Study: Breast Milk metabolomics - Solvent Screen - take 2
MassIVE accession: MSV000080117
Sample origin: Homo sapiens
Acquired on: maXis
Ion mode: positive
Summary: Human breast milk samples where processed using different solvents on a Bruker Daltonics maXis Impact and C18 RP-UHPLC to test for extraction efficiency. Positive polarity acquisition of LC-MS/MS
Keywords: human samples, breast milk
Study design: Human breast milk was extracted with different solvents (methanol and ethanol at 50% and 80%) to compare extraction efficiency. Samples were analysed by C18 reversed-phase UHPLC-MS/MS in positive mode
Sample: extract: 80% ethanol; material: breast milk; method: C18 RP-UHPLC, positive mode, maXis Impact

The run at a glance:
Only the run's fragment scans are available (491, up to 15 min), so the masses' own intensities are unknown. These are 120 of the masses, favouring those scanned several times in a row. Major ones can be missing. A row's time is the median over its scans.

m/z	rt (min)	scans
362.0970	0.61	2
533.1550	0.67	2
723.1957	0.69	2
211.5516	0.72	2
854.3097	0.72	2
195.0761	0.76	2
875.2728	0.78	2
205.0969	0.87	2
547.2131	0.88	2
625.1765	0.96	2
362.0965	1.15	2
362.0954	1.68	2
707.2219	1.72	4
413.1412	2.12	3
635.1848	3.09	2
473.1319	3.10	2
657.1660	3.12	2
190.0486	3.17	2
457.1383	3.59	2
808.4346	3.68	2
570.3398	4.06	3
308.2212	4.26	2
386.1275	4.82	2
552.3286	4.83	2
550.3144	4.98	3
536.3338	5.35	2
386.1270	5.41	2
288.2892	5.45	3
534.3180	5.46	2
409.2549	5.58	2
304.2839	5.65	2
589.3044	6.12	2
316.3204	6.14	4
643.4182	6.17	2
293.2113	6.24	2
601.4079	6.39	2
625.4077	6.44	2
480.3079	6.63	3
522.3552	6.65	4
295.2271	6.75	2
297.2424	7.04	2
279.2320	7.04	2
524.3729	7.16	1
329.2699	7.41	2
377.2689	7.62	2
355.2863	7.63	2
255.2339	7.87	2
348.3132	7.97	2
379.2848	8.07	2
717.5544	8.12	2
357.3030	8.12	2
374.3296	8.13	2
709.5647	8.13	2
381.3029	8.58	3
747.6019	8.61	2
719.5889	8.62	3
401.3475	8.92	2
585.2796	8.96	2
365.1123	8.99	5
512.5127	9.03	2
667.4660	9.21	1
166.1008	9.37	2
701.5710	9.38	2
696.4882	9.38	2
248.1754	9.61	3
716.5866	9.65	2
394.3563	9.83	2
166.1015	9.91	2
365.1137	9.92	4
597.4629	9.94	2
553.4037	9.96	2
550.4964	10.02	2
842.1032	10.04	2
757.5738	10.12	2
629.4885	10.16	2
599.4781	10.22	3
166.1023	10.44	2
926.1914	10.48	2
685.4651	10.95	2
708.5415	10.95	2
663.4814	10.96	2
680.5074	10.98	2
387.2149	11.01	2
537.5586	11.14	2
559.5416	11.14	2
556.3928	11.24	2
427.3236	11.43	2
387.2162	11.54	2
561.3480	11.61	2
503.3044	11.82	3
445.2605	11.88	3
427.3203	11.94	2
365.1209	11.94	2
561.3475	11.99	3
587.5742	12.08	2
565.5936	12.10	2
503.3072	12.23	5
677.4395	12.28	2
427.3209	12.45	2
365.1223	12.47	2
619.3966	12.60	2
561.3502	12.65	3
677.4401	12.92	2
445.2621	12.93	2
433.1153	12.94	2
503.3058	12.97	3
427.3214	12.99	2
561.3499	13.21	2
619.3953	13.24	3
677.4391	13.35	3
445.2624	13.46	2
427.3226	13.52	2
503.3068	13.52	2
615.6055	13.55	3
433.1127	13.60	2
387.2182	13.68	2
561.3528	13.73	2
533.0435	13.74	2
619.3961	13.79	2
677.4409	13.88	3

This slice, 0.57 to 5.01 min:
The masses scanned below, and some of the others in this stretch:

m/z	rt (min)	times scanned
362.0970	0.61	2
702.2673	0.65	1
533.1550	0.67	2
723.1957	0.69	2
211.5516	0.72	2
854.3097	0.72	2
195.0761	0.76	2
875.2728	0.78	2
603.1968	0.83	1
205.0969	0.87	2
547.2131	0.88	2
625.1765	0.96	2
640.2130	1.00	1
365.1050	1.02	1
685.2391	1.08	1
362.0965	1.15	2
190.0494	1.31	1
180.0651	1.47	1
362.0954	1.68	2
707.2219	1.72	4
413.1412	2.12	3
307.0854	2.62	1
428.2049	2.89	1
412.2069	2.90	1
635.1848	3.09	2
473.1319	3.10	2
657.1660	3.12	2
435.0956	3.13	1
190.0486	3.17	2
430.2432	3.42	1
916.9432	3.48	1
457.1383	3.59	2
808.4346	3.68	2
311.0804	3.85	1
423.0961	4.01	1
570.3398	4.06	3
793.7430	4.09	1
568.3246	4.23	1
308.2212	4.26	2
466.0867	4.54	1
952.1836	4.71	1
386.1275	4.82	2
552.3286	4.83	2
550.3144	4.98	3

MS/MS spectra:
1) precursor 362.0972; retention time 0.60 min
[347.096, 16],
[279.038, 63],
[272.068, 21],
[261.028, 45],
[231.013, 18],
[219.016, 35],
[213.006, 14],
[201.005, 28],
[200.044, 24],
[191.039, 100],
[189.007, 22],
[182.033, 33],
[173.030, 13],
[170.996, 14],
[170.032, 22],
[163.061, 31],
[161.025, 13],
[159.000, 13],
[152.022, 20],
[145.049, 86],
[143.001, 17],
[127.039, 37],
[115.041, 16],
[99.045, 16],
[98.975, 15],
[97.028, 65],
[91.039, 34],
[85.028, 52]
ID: Neutral losses: C6H10O5 to 200.044, C6H12O6 to 182.033. By mass alone: 91.039 C3H7O3+. No confident formula. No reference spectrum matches.

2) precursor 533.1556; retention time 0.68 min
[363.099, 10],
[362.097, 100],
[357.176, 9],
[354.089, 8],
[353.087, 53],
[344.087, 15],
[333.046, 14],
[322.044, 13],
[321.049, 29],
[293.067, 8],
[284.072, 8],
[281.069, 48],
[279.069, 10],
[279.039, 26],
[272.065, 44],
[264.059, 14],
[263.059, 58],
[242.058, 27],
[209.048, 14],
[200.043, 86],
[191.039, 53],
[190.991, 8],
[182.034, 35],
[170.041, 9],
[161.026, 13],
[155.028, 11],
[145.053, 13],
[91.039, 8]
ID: Neutral losses: C6H12O6 to 353.087, C12H20O10 to 209.048. No confident formula. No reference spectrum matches.

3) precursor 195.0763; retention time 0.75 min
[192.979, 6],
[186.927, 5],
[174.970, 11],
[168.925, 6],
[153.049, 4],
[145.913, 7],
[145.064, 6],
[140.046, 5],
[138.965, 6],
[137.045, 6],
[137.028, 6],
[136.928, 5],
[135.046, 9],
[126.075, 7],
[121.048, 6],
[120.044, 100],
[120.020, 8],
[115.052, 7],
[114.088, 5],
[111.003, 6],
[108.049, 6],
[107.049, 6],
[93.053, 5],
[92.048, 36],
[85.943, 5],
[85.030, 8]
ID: Tentatively 4-Aminohippuric acid, Nc1ccc(C(=O)NCC(=O)O)cc1 (C9H10N2O3, [M+H]+). Class: Benzene and substituted derivatives.
Annotated peaks: 85.030 = C4H5O2+ loss of C5H6N2O | 92.048 = C6H6N+ loss of C3H5NO3 | 107.049 = C7H7O+ loss of C2H4N2O2 | 120.044 = C7H6NO+ loss of C2H5NO2
Chance of each structure for C9H10N2O3 [M+H]+: 0.58 4-Aminohippuric acid, Nc1ccc(C(=O)NCC(=O)O)cc1 | 0.42 none of these

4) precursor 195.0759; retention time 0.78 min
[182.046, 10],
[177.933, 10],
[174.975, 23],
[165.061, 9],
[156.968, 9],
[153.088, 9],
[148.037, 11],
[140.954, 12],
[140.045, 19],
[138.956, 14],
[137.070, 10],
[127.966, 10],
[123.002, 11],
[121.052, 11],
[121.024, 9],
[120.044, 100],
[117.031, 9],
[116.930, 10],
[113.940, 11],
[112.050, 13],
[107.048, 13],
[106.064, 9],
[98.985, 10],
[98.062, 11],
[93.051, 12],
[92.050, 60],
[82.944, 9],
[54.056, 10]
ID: Tentatively 4-Aminohippuric acid, Nc1ccc(C(=O)NCC(=O)O)cc1 (C9H10N2O3, [M+H]+). Class: Benzene and substituted derivatives.
Annotated peaks: 92.050 = C6H6N+ loss of C3H5NO3 | 106.064 = C7H8N+ loss of C2H3NO3 | 107.048 = C7H7O+ loss of C2H4N2O2 | 117.031 = C3H5N2O3+ loss of C6H6 | 120.044 = C7H6NO+ loss of C2H5NO2 | 137.070 = C7H9N2O+ loss of C2H2O2
Chance of each structure for C9H10N2O3 [M+H]+: 0.58 4-Aminohippuric acid, Nc1ccc(C(=O)NCC(=O)O)cc1 | 0.04 4-pyridylacetylglycine, O=C(O)CNC(=O)Cc1ccncc1 | 0.38 none of these

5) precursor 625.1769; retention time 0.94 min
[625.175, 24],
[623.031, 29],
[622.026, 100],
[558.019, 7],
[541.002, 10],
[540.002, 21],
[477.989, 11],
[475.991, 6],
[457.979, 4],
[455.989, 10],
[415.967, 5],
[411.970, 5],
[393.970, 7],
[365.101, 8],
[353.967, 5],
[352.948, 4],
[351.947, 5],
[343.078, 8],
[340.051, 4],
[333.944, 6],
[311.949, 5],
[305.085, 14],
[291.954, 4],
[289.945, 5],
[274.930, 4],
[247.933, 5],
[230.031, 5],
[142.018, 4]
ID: The ion is C28H33O16+. This scan alone may not settle the call. Much of the strong signal is not assigned to this ion.

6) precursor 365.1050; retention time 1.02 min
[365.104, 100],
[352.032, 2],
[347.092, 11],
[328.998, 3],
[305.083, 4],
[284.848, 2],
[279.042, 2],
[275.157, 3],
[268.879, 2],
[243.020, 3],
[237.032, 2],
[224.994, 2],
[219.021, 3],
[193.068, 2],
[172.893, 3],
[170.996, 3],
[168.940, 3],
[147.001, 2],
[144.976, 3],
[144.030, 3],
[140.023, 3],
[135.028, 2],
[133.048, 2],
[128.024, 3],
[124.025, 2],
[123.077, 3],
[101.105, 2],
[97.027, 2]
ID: Neutral losses: H2O to 347.092, C2H4O2 to 305.083. No confident formula. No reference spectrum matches.

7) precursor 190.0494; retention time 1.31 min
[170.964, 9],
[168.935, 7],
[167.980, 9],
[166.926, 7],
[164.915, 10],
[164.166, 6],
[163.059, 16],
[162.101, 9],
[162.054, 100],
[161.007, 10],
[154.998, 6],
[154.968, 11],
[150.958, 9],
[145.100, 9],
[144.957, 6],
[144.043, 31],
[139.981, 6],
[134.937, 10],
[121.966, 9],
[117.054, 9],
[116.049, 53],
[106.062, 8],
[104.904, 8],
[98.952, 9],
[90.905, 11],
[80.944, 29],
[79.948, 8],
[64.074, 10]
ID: Ion C10H8NO3+, likely [M+H]+ of C10H7NO3; structure open.
Annotated peaks: 116.049 = C8H6N+ loss of C2H2O3 | 144.043 = C9H6NO+ loss of CH2O2 | 162.054 = C9H8NO2+ loss of CO

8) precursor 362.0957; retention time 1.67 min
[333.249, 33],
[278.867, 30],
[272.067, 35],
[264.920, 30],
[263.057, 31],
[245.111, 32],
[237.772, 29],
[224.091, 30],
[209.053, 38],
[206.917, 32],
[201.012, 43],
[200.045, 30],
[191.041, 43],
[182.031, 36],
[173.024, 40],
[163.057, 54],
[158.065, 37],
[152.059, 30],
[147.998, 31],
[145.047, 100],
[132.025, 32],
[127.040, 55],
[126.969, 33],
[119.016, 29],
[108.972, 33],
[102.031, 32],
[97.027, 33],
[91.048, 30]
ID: Neutral losses: C6H10O5 to 200.045, C6H12O6 to 182.031. No confident formula. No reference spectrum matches.

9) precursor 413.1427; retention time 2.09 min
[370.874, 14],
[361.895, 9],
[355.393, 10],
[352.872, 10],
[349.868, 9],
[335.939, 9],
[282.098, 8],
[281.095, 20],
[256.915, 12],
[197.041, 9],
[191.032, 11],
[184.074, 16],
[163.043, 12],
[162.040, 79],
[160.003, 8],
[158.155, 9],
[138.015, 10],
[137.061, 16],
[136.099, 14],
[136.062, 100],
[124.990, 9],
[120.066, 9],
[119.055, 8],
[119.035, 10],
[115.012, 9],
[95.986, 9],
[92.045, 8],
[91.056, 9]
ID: Tentatively N6-Threonylcarbamoyladenosine, CC(O)C(NC(=O)Nc1ncnc2c1ncn2C1OC(CO)C(O)C1O)C(=O)O (C15H20N6O8, [M+H]+). Class: Purine nucleosides.
Annotated peaks: 91.056 = C7H7+ | 120.066 = C4H10NO3+ | 137.061 = C8H9O2+ | 281.095 = C9H17N2O8+ loss of C6H4N4
Chance of each structure for C15H20N6O8 [M+H]+: 0.53 N6-Threonylcarbamoyladenosine, CC(O)C(NC(=O)Nc1ncnc2c1ncn2C1OC(CO)C(O)C1O)C(=O)O | 0.05 CC(O)C(NC(=O)Nc1ncnc2c1ncn2C1(CO)OCC(O)C1O)C(=O)O | 0.03 CC(O)C(NC(=O)Nc1ncnc2c1ncn2C1(O)COC(CO)C1O)C(=O)O | 0.03 CC(O)C(NC(=O)Nc1nc2cncnc2n1C1OC(CO)C(O)C1O)C(=O)O | 0.36 none of these

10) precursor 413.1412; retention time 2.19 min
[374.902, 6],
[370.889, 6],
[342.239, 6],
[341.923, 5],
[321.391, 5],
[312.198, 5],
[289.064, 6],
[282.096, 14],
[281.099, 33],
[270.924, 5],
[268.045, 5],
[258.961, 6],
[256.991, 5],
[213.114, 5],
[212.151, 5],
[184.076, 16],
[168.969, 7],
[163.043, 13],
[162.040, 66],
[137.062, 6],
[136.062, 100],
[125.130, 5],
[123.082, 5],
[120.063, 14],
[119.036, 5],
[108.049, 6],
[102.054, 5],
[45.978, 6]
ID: Tentatively N6-Threonylcarbamoyladenosine, CC(O)C(NC(=O)Nc1ncnc2c1ncn2C1OC(CO)C(O)C1O)C(=O)O (C15H20N6O8, [M+H]+). Class: Purine nucleosides.
Annotated peaks: 102.054 = C4H8NO2+ | 119.036 = C5H3N4+ | 123.082 = C8H11O+ | 184.076 = C12H10NO+ | 212.151 = C9H18N5O+ | 281.099 = C10H13N6O4+ loss of C5H8O4 | 289.064 = C10H13N2O8+ loss of C5H8N4
Chance of each structure for C15H20N6O8 [M+H]+: 0.69 N6-Threonylcarbamoyladenosine, CC(O)C(NC(=O)Nc1ncnc2c1ncn2C1OC(CO)C(O)C1O)C(=O)O | 0.05 CC(O)C(NC(=O)Nc1ncnc2c1ncn2C1(CO)OCC(O)C1O)C(=O)O | 0.04 CC(O)C(NC(=O)Nc1ncnc2c1ncn2C1(O)COC(CO)C1O)C(=O)O | 0.22 none of these

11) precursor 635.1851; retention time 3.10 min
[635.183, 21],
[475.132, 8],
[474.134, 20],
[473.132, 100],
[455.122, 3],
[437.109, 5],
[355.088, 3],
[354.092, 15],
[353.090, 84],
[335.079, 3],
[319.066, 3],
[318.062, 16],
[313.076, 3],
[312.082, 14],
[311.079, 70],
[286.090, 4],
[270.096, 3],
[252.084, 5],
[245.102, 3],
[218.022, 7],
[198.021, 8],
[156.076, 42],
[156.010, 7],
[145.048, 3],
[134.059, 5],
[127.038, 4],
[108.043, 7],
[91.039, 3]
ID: Likely COc1cc(NS(=O)(=O)c2ccc(NC3OC(CO)C(OC4OC(CO)C(O)C(O)C4O)C(O)C3O)cc2)nc(OC)n1 or a close isomer (C24H34N4O14S, [M+H]+).
Annotated peaks: 108.043 = C6H6NO+ | 156.010 = C6H6NO2S+ | 156.076 = C6H10N3O2+ | 198.021 = C8H8NO3S+ | 635.183 = precursor

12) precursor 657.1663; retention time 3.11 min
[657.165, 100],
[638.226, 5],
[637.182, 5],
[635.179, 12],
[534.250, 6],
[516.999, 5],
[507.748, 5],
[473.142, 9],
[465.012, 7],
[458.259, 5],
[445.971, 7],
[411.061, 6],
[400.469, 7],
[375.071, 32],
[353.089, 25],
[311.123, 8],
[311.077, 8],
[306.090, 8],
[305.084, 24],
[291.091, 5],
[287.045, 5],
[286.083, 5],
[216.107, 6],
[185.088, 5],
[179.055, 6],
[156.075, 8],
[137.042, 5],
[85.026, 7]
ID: Appears at about the same time as scan 11, and together they fit one molecule, C24H34N4O14S, as [M+H]+ there and [M+Na]+ here. Tentatively COc1cc(NS(=O)(=O)c2ccc(NC3OC(CO)C(OC4OC(CO)C(O)C(O)C4O)C(O)C3O)cc2)nc(OC)n1 or a related isomer (C24H34N4O14S, [M+Na]+). Another ion of the same compound would help confirm this.
Annotated peaks: 85.026 = C2H6NaO2+ | 216.107 = C10H18NO2S+ | 445.971 = C11H9N3NaO13S+ | 657.165 = precursor

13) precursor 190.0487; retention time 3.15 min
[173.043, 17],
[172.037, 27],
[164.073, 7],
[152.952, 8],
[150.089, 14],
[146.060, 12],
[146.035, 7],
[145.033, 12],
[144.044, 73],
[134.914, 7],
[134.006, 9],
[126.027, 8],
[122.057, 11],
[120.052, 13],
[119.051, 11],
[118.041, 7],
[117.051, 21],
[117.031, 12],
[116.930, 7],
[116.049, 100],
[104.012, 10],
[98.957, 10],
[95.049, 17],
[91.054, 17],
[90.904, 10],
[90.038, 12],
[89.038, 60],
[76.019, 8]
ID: Ion C10H8NO3+, likely [M+H]+ of C10H7NO3; structure open.
Annotated peaks: 89.038 = C7H5+ loss of C3H3NO3 | 91.054 = C7H7+ loss of C3HNO3 | 116.049 = C8H6N+ loss of C2H2O3 | 144.044 = C9H6NO+ loss of CH2O2 | 146.060 = C9H8NO+ loss of CO2
Chance of each structure for C10H7NO3 [M+H]+: 0.07 Kynurenic acid, O=C(O)c1cc(=O)c2ccccc2[nH]1 | 0.05 4-oxo-1H-quinoline-3-carboxylic acid, O=C(O)c1cnc2ccccc2c1O | 0.03 2-amino-8-hydroxynaphthalene-1,4-dione, NC1=CC(=O)c2cccc(O)c2C1=O | 0.85 none of these

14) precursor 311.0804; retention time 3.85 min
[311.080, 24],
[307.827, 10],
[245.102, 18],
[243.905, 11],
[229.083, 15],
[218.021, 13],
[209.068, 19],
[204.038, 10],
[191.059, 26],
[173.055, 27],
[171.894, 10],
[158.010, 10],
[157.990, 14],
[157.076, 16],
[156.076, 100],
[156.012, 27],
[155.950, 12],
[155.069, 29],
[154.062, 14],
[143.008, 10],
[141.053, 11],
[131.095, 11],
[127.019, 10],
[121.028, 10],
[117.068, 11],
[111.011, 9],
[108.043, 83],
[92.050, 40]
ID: [M+H]+ of C12H14N4O4S, probably Sulfadimethoxine, COc1cc(NS(=O)(=O)c2ccc(N)cc2)nc(OC)n1. Class: Benzene and substituted derivatives.
Annotated peaks: 92.050 = C6H6N+ | 108.043 = C6H6NO+ | 111.011 = C2H7O3S+ | 121.028 = C7H5O2+ loss of C5H10N4O2S | 143.008 = C4H3N2O4+ loss of C8H12N2S | 154.062 = C6H8N3O2+ loss of C6H7NO2S | 156.012 = C6H6NO2S+ loss of C6H9N3O2 | 156.076 = C6H10N3O2+ loss of C6H5NO2S | 157.076 = C10H9N2+ loss of C2H6N2O4S | 157.990 = C5H4NO3S+ loss of C7H11N3O | 173.055 = C6H9N2O4+ loss of C6H6N2S | 191.059 = C5H11N4O2S+ loss of C7H4O2 | 204.038 = C9H6N3O3+ loss of C3H9NOS | 245.102 = C12H13N4O2+ loss of H2O2S | 311.080 = precursor
Chance of each structure for C12H14N4O4S [M+H]+: 0.78 Sulfadimethoxine, COc1cc(NS(=O)(=O)c2ccc(N)cc2)nc(OC)n1 | 0.11 sulphamoprine, COc1cc(OC)nc(NS(=O)(=O)c2ccc(N)cc2)n1 | 0.07 Sulfadoxine, COc1ncnc(NS(=O)(=O)c2ccc(N)cc2)c1OC | 0.04 none of these

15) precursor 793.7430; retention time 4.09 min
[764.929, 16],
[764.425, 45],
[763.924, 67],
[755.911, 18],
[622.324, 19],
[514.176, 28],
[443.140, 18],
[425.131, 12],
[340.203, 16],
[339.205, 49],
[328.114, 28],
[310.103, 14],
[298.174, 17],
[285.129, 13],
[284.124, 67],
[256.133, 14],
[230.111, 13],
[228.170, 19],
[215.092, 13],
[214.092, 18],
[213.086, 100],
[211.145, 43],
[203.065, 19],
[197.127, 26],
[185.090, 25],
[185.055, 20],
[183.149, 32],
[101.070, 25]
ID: By mass alone: 101.070 C4H9N2O+. No confident formula. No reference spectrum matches.

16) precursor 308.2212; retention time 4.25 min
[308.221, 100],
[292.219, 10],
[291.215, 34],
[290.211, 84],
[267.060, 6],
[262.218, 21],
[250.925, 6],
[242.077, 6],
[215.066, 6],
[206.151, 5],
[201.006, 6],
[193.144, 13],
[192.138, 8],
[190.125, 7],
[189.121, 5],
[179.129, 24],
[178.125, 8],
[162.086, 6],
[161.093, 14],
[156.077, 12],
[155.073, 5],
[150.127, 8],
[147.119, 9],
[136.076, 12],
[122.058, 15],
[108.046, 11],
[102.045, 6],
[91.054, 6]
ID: Best ion formula, uncertain: C18H30NO3+.
Annotated peaks: 91.054 = C7H7+ | 108.046 = C6H6NO+ | 122.058 = C7H8NO+ loss of C11H22O2 | 136.076 = C8H10NO+ loss of C10H20O2 | 150.127 = C10H16N+ loss of C8H14O3 | 192.138 = C12H18NO+ loss of C6H12O2 | 262.218 = C17H28NO+ loss of CH2O2 | 290.211 = C18H28NO2+ loss of H2O | 308.221 = precursor

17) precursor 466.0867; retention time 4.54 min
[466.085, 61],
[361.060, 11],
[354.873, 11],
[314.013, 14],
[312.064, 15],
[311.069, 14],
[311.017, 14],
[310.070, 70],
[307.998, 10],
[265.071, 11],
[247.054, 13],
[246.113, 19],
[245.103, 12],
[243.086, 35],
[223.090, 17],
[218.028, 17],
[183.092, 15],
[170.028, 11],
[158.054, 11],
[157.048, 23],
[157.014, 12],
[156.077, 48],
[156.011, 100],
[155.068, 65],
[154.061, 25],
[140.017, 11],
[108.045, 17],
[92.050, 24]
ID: Best ion formula, uncertain: C18H20N5O6S2+.
Annotated peaks: 92.050 = C6H6N+ | 108.045 = C6H6NO+ | 140.017 = C6H6NOS+ | 154.061 = C6H8N3O2+ | 155.068 = C3H11N2O5+ | 156.011 = C6H6NO2S+ | 156.077 = C6H10N3O2+ | 157.048 = C7H9O4+ | 246.113 = C14H16NO3+ | 466.085 = precursor
Chance of each structure for C18H19N5O6S2 [M+H]+: 0.23 COc1cc(NS(=O)(=O)c2ccc(NS(=O)(=O)c3ccc(N)cc3)cc2)nc(OC)n1 | 0.08 COc1ncnc(NS(=O)(=O)c2ccc(NS(=O)(=O)c3ccc(N)cc3)cc2)c1OC | 0.69 none of these

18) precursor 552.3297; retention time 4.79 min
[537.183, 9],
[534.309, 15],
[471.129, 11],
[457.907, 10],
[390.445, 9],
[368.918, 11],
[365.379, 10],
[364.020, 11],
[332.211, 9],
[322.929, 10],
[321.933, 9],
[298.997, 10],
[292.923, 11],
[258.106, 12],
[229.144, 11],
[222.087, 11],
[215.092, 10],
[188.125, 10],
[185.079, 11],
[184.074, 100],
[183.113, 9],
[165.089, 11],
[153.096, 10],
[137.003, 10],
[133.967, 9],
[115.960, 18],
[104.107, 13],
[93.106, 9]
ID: The ion is C26H51NO9P+. This scan alone may not settle the call.
Annotated peaks: 104.107 = C5H14NO+ | 165.089 = C10H13O2+ | 183.113 = C7H20O3P+ | 215.092 = C10H15O5+ | 222.087 = C8H17NO4P+ | 229.144 = C12H21O4+ | 365.379 = C25H49O+ loss of CH2NO8P

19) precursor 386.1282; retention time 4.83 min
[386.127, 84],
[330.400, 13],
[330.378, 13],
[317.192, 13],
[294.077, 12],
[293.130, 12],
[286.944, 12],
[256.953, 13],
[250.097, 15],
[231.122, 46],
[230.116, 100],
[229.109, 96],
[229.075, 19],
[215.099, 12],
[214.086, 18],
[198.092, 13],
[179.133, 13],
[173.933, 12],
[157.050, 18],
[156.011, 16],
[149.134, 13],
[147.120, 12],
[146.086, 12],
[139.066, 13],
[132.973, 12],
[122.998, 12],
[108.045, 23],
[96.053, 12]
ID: Best ion formula, uncertain: C18H20N5O3S+.
Annotated peaks: 108.045 = C6H6NO+ | 156.011 = C6H6NO2S+ | 157.050 = C8H5N4+ | 214.086 = C13H12NO2+ loss of C5H8N4OS | 386.127 = precursor

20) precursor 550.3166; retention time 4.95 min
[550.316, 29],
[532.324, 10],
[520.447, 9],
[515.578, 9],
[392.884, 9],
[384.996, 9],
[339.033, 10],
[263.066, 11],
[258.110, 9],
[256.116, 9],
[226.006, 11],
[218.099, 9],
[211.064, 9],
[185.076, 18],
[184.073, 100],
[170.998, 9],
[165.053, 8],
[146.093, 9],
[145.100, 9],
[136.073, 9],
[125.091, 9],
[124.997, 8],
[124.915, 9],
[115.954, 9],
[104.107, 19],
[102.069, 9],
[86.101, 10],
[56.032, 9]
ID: Best ion formula, uncertain: C26H49NO9P+. This scan alone may not settle the call.
Annotated peaks: 104.107 = C5H14NO+ | 145.100 = C11H13+ | 165.053 = C9H9O3+ | 184.073 = C5H15NO4P+ | 256.116 = C12H18NO5+ | 263.066 = C10H16O6P+ | 550.316 = precursor

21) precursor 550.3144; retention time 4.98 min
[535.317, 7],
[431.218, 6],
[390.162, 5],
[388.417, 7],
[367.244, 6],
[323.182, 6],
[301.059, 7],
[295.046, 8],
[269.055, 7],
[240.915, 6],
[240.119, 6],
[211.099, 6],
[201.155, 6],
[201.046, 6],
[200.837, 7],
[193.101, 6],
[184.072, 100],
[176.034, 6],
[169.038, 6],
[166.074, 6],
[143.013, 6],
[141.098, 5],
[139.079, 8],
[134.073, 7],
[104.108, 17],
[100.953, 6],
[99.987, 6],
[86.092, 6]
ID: Ion C26H49NO9P+, likely [M+H]+ of C26H48NO9P; structure open. Class: Glycerophospholipids. This scan alone may not settle the call.
Annotated peaks: 104.108 = C5H14NO+ | 184.072 = C5H15NO4P+ | 269.055 = C12H14O5P+ | 301.059 = C16H14O4P+ | 323.182 = C18H27O5+ | 367.244 = C21H35O5+ loss of C5H14NO4P | 431.218 = C21H36O7P+ loss of C5H13NO2

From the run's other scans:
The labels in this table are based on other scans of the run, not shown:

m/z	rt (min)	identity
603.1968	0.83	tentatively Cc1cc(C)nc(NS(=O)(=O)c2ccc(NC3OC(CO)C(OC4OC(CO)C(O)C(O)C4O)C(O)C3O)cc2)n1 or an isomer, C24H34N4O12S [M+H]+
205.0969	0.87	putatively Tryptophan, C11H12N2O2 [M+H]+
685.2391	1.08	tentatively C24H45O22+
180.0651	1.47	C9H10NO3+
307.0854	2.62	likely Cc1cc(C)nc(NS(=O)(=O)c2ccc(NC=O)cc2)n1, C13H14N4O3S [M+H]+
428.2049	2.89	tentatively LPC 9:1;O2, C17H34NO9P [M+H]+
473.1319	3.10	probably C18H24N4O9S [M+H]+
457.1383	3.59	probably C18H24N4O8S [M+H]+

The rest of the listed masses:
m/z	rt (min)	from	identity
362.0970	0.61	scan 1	unlabelled
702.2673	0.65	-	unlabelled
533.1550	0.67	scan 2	unlabelled
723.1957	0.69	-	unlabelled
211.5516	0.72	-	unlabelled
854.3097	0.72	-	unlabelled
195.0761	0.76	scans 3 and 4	tentatively 4-Aminohippuric acid, C9H10N2O3 [M+H]+
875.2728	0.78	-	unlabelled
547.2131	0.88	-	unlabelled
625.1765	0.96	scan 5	probably C28H33O16+ (the spectrum may be mixed)
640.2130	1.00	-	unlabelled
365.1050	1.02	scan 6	unlabelled
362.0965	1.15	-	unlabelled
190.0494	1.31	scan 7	probably C10H7NO3 [M+H]+
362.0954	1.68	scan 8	unlabelled
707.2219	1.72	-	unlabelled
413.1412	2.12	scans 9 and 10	tentatively N6-Threonylcarbamoyladenosine, C15H20N6O8 [M+H]+
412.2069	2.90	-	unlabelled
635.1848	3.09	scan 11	likely COc1cc(NS(=O)(=O)c2ccc(NC3OC(CO)C(OC4OC(CO)C(O)C(O)C4O)C(O)C3O)cc2)nc(OC)n1 or an isomer, C24H34N4O14S [M+H]+
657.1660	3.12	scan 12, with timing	probably [M+Na]+ of the molecule that gives 635.1848 (C24H34N4O14S)
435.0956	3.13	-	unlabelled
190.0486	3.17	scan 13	probably C10H7NO3 [M+H]+
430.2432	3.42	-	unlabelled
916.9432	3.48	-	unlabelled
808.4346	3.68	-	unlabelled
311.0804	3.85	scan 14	likely Sulfadimethoxine, C12H14N4O4S [M+H]+, often an added standard
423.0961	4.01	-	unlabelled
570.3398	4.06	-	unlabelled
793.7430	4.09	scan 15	unlabelled
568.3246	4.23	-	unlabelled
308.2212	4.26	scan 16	tentatively C18H30NO3+
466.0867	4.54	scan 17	tentatively C18H20N5O6S2+
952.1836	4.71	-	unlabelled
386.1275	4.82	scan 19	tentatively C18H20N5O3S+
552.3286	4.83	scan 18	probably C26H51NO9P+
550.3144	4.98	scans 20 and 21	probably C26H48NO9P [M+H]+

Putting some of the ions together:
- At 3.09 min, 2 masses probably come from one molecule, likely COc1cc(NS(=O)(=O)c2ccc(NC3OC(CO)C(OC4OC(CO)C(O)C(O)C4O)C(O)C3O)cc2)nc(OC)n1 or an isomer (C24H34N4O14S): 635.1848 [M+H]+ and 657.1660 [M+Na]+.